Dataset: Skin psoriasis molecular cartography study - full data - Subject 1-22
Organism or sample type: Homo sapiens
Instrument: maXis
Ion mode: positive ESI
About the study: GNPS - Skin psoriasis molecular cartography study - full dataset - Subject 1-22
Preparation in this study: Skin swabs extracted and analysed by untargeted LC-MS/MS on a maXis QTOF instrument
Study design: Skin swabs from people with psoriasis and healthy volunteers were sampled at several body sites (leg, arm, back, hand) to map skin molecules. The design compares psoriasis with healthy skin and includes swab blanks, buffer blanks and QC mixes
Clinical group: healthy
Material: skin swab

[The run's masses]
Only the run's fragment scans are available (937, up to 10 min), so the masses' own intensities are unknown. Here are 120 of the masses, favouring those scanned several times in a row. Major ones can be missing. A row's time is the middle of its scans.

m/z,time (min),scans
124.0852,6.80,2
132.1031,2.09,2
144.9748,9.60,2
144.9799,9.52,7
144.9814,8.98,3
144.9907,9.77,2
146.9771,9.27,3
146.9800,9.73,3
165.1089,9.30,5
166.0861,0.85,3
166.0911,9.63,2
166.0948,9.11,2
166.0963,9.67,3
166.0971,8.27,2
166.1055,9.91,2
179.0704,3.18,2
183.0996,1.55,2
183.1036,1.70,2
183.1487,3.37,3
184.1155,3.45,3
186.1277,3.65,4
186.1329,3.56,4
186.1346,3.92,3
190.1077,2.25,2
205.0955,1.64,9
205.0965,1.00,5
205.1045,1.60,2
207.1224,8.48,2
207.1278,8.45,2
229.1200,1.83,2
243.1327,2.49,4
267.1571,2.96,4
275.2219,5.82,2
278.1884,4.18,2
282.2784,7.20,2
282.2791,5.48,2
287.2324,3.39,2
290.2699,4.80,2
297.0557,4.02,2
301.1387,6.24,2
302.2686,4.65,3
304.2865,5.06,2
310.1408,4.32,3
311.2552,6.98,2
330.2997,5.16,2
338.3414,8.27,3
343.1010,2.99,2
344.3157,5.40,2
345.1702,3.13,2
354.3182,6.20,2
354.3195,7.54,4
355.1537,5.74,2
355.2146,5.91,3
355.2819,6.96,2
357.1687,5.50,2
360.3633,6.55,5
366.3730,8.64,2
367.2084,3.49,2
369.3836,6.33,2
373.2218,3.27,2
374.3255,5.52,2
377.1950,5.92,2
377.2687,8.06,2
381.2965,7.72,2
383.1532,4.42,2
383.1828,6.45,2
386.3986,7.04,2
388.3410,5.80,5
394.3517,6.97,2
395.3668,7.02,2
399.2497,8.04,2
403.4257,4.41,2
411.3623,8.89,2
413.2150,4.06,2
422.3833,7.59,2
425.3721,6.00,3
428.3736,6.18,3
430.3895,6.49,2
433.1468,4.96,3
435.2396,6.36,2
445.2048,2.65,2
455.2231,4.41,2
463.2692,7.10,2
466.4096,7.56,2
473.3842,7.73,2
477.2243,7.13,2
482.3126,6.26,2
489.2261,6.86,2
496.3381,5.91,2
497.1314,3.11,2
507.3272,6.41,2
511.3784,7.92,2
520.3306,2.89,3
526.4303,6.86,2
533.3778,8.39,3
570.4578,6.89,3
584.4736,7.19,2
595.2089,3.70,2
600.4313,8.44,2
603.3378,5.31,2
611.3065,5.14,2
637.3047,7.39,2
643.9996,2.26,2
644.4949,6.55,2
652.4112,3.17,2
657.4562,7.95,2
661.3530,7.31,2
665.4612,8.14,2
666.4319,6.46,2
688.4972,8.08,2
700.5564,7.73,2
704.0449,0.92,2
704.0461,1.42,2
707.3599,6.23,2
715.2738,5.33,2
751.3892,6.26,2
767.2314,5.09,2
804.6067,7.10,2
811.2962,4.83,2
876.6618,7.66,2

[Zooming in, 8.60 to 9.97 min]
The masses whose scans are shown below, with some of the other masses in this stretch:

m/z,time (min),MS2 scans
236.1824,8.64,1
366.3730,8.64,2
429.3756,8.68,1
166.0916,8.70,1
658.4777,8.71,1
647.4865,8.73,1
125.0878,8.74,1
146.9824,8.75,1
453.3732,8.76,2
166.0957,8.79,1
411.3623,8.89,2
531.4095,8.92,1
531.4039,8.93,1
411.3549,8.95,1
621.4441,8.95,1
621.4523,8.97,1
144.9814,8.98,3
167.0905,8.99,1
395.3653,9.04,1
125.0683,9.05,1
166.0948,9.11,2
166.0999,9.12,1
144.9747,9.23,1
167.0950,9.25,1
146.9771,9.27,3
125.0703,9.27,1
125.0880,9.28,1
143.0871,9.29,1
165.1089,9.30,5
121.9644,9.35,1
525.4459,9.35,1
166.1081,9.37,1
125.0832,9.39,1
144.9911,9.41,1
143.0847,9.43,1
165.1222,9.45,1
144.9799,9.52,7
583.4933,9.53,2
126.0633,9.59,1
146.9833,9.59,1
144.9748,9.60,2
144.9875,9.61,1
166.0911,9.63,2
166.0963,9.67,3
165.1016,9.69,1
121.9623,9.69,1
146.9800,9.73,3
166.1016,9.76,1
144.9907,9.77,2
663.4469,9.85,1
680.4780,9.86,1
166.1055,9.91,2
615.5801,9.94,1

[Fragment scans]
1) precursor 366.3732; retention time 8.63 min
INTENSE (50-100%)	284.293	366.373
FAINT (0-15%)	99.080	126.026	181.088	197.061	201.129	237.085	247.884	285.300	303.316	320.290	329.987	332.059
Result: Ion formula probably C24H48NO+. Estimated probability 0.81.
Peak assignments:
366.373: precursor
284.293: C18H38NO+ (C6H10 lost)
99.080: C6H11O+
Chance of each structure for C24H47NO [M+H]+:
N-cyclohexyloctadecanamide, CCCCCCCCCCCCCCCCCC(=O)NC1CCCCC1 (0.17)
N-(3-ethylcyclobutyl)octadecanamide, CCCCCCCCCCCCCCCCCC(=O)NC1CC(CC)C1 (0.03)
not listed (0.80)

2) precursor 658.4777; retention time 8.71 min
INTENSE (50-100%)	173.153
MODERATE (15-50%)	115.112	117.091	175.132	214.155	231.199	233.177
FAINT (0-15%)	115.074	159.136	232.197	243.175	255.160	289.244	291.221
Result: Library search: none. Tentative formulas, best first: C38H64N3O6+ 0.12.

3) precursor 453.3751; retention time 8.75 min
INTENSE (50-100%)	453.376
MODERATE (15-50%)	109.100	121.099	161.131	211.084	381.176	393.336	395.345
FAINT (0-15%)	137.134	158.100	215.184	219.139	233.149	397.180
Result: Composition C31H49O2+; not identified further. This scan alone may not settle the call.

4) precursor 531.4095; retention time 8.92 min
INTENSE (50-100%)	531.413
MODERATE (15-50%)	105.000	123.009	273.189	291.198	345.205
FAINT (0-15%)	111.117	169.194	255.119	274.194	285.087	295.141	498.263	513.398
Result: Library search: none. Formula: undetermined. Neutral losses: H2O to 513.398. By mass alone: 169.194 C12H25+, 111.117 C8H15+.

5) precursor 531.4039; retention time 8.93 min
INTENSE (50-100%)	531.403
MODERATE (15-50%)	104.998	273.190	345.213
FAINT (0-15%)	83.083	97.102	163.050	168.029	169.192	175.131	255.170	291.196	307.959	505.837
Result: [M+H]+ of C30H58O5S; a weak lead is CCCCCCCCCCCCOC(=O)CCSCCC(=O)OCCCCCCC(O)CCCCC or something close to it.

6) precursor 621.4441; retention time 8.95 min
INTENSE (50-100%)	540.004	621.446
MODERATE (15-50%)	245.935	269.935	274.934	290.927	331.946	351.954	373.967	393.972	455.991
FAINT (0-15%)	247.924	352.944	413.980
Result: Ion formula probably C38H62NaO5+. This ion alone may not settle the call. Some main peaks are unassigned, so the spectrum may be mixed.

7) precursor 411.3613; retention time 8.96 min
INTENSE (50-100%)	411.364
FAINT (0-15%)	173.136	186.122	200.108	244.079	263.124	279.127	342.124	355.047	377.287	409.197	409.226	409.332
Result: Ion formula probably C29H47O+. This scan alone may not settle the call.

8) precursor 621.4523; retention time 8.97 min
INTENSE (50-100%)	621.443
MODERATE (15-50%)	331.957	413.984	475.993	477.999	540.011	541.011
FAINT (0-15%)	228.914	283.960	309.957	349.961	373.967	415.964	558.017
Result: Ion formula probably C38H62NaO5+. This ion alone may not settle the call. Some main peaks are unassigned, so the spectrum may be mixed.

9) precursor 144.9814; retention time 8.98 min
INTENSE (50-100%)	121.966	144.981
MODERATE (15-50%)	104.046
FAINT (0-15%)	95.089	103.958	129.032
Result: Likely formula C2H6ClO3P ([M+H]+, ion C2H7ClO3P+). Some main peaks are unassigned, so the spectrum may be mixed.

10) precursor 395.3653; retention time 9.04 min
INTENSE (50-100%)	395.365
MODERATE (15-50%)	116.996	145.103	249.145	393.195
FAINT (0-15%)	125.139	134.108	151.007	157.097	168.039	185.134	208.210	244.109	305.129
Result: Ion formula probably C27H48Na+. This scan alone may not settle the call. Some main peaks are unassigned, so the spectrum may be mixed.

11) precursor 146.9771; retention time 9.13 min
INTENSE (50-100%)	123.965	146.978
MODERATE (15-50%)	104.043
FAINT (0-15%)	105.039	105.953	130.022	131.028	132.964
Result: Reads as inorganic or metal-containing ion. This scan alone may not settle the call. Estimated probability 0.58.

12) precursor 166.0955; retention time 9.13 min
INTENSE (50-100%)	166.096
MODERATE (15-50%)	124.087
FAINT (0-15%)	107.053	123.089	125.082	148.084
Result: Ion formula probably C6H13N3NaO+. This scan alone may not settle the call. Estimated probability 0.71.
Peak assignments:
166.096: precursor
148.084: C6H11N3Na+ (H2O lost)
124.087: C6H10N3+
123.089: C5H12N2Na+ (HNCO lost)

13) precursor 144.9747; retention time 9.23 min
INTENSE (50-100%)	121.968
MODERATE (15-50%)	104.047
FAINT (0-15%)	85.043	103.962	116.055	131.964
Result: Reads as inorganic or metal-containing ion. Estimated probability 0.80.

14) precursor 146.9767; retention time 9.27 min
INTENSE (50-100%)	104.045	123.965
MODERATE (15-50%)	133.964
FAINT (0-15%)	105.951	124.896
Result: Reads as inorganic or metal-containing ion. Estimated probability 0.80.

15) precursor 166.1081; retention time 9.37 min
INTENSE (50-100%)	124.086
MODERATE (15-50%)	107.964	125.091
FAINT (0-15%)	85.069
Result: Likely formula C7H11N5 ([M+H]+, ion C7H12N5+). This scan alone may not settle the call. Estimated probability 0.71.
Peak assignments:
124.086: C6H10N3+ (CH2N2 lost)

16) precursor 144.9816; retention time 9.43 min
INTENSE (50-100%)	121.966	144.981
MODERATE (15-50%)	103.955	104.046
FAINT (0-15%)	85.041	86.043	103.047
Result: Ion formula probably C2H7ClO3P+. This scan alone may not settle the call. Some main peaks are unassigned, so the spectrum may be mixed.

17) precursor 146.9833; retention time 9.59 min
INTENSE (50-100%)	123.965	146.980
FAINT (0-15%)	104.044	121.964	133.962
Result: Reads as inorganic or metal-containing ion. Estimated probability 0.80.

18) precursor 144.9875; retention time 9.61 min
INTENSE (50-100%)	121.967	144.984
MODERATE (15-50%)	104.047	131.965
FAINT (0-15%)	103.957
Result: Reads as inorganic or metal-containing ion. This scan alone may not settle the call. Estimated probability 0.63.

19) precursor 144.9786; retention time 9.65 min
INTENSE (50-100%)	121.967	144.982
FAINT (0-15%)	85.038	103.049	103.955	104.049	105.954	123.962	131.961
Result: Reads as inorganic or metal-containing ion. Estimated probability 0.80.

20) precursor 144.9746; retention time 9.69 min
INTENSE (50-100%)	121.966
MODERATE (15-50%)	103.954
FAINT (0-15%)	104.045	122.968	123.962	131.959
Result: Reads as inorganic or metal-containing ion. Estimated probability 0.80.

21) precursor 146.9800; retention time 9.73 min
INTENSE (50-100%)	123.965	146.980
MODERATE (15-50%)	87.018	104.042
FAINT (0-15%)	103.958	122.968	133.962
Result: Reads as inorganic or metal-containing ion. Estimated probability 0.80.

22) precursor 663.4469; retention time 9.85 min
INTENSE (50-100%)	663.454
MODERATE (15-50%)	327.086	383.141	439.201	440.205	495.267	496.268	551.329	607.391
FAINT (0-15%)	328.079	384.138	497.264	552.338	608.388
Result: Likely Tris(2,4-di-tert-butylphenyl)phosphate, CC(C)(C)c1ccc(OP(=O)(Oc2ccc(C(C)(C)C)cc2C(C)(C)C)Oc2ccc(C(C)(C)C)cc2C(C)(C)C)c(C(C)(C)C)c1 (C42H63O4P, [M+H]+). Estimated probability 0.81. Likely class: Organic phosphoric acids and derivatives.
Peak assignments:
663.454: precursor
607.391: C38H56O4P+ (C4H8 lost)
552.338: C34H49O4P+•
551.329: C34H48O4P+ (C8H16 lost)
495.267: C30H40O4P+ (C12H24 lost)
439.201: C26H32O4P+
383.141: C22H24O4P+
Chance of each structure for C42H63O4P [M+H]+:
Tris(2,4-di-tert-butylphenyl)phosphate, CC(C)(C)c1ccc(OP(=O)(Oc2ccc(C(C)(C)C)cc2C(C)(C)C)Oc2ccc(C(C)(C)C)cc2C(C)(C)C)c(C(C)(C)C)c1 (0.81)
not listed (0.19)

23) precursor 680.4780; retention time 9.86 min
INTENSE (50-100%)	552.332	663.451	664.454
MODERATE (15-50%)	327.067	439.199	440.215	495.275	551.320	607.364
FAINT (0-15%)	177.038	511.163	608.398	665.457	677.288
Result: Appears at about the same time as scan 22, and together they fit one molecule, C42H63O4P, as [M+H]+ there and [M+NH4]+ here. That would make the ion C42H67NO4P+.

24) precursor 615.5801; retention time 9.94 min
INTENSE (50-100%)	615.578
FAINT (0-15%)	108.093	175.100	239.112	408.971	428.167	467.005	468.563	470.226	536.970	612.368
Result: Ion formula probably C38H76N2NaO2+. This ion alone may not settle the call.

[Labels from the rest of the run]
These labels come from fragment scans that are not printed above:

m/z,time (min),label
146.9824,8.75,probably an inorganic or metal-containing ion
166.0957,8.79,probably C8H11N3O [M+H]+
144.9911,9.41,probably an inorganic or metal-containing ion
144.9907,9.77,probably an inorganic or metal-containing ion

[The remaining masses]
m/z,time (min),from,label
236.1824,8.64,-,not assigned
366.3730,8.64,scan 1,tentatively C24H48NO+
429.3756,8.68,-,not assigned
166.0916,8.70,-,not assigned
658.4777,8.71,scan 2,not assigned
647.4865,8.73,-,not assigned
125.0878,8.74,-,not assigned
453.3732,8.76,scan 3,probably C31H49O2+
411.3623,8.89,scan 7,tentatively C29H47O+
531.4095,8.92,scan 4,not assigned
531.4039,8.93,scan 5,"tentatively CCCCCCCCCCCCOC(=O)CCSCCC(=O)OCCCCCCC(O)CCCCC or an isomer, C30H58O5S [M+H]+, usually a lab contaminant"
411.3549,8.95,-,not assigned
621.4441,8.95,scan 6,tentatively C38H62NaO5+ (the spectrum may be mixed)
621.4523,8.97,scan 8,tentatively C38H62NaO5+ (the spectrum may be mixed)
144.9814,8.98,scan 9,probably C2H6ClO3P [M+H]+ (the spectrum may be mixed)
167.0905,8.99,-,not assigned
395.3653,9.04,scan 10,tentatively C27H48Na+ (the spectrum may be mixed)
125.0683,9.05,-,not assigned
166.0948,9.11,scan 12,tentatively C6H13N3NaO+
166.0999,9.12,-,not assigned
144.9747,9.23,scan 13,probably an inorganic or metal-containing ion
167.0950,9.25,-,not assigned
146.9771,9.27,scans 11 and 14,probably an inorganic or metal-containing ion
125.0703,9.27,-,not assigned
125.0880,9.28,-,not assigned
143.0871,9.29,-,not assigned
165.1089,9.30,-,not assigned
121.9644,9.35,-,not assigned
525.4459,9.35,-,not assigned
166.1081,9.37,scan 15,probably C7H11N5 [M+H]+
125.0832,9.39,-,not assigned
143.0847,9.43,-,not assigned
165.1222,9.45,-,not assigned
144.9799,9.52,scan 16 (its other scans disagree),tentatively C2H7ClO3P+ (the spectrum may be mixed)
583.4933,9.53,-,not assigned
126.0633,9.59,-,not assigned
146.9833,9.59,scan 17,probably an inorganic or metal-containing ion
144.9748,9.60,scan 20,probably an inorganic or metal-containing ion
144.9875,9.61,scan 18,probably an inorganic or metal-containing ion
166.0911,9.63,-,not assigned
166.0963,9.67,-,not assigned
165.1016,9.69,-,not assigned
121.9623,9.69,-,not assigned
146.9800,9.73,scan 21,probably an inorganic or metal-containing ion
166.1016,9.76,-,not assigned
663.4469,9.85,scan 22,"likely Tris(2,4-di-tert-butylphenyl)phosphate, C42H63O4P [M+H]+, usually a lab contaminant"
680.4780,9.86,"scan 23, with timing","probably [M+NH4]+ of the molecule that gives 663.4469 (likely Tris(2,4-di-tert-butylphenyl)phosphate), usually a lab contaminant"
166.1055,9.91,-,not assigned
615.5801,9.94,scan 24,tentatively C38H76N2NaO2+

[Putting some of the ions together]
- At 9.85 min, 2 masses probably come from one molecule, likely Tris(2,4-di-tert-butylphenyl)phosphate (C42H63O4P), usually a lab contaminant: 663.4469 [M+H]+ and 680.4780 [M+NH4]+.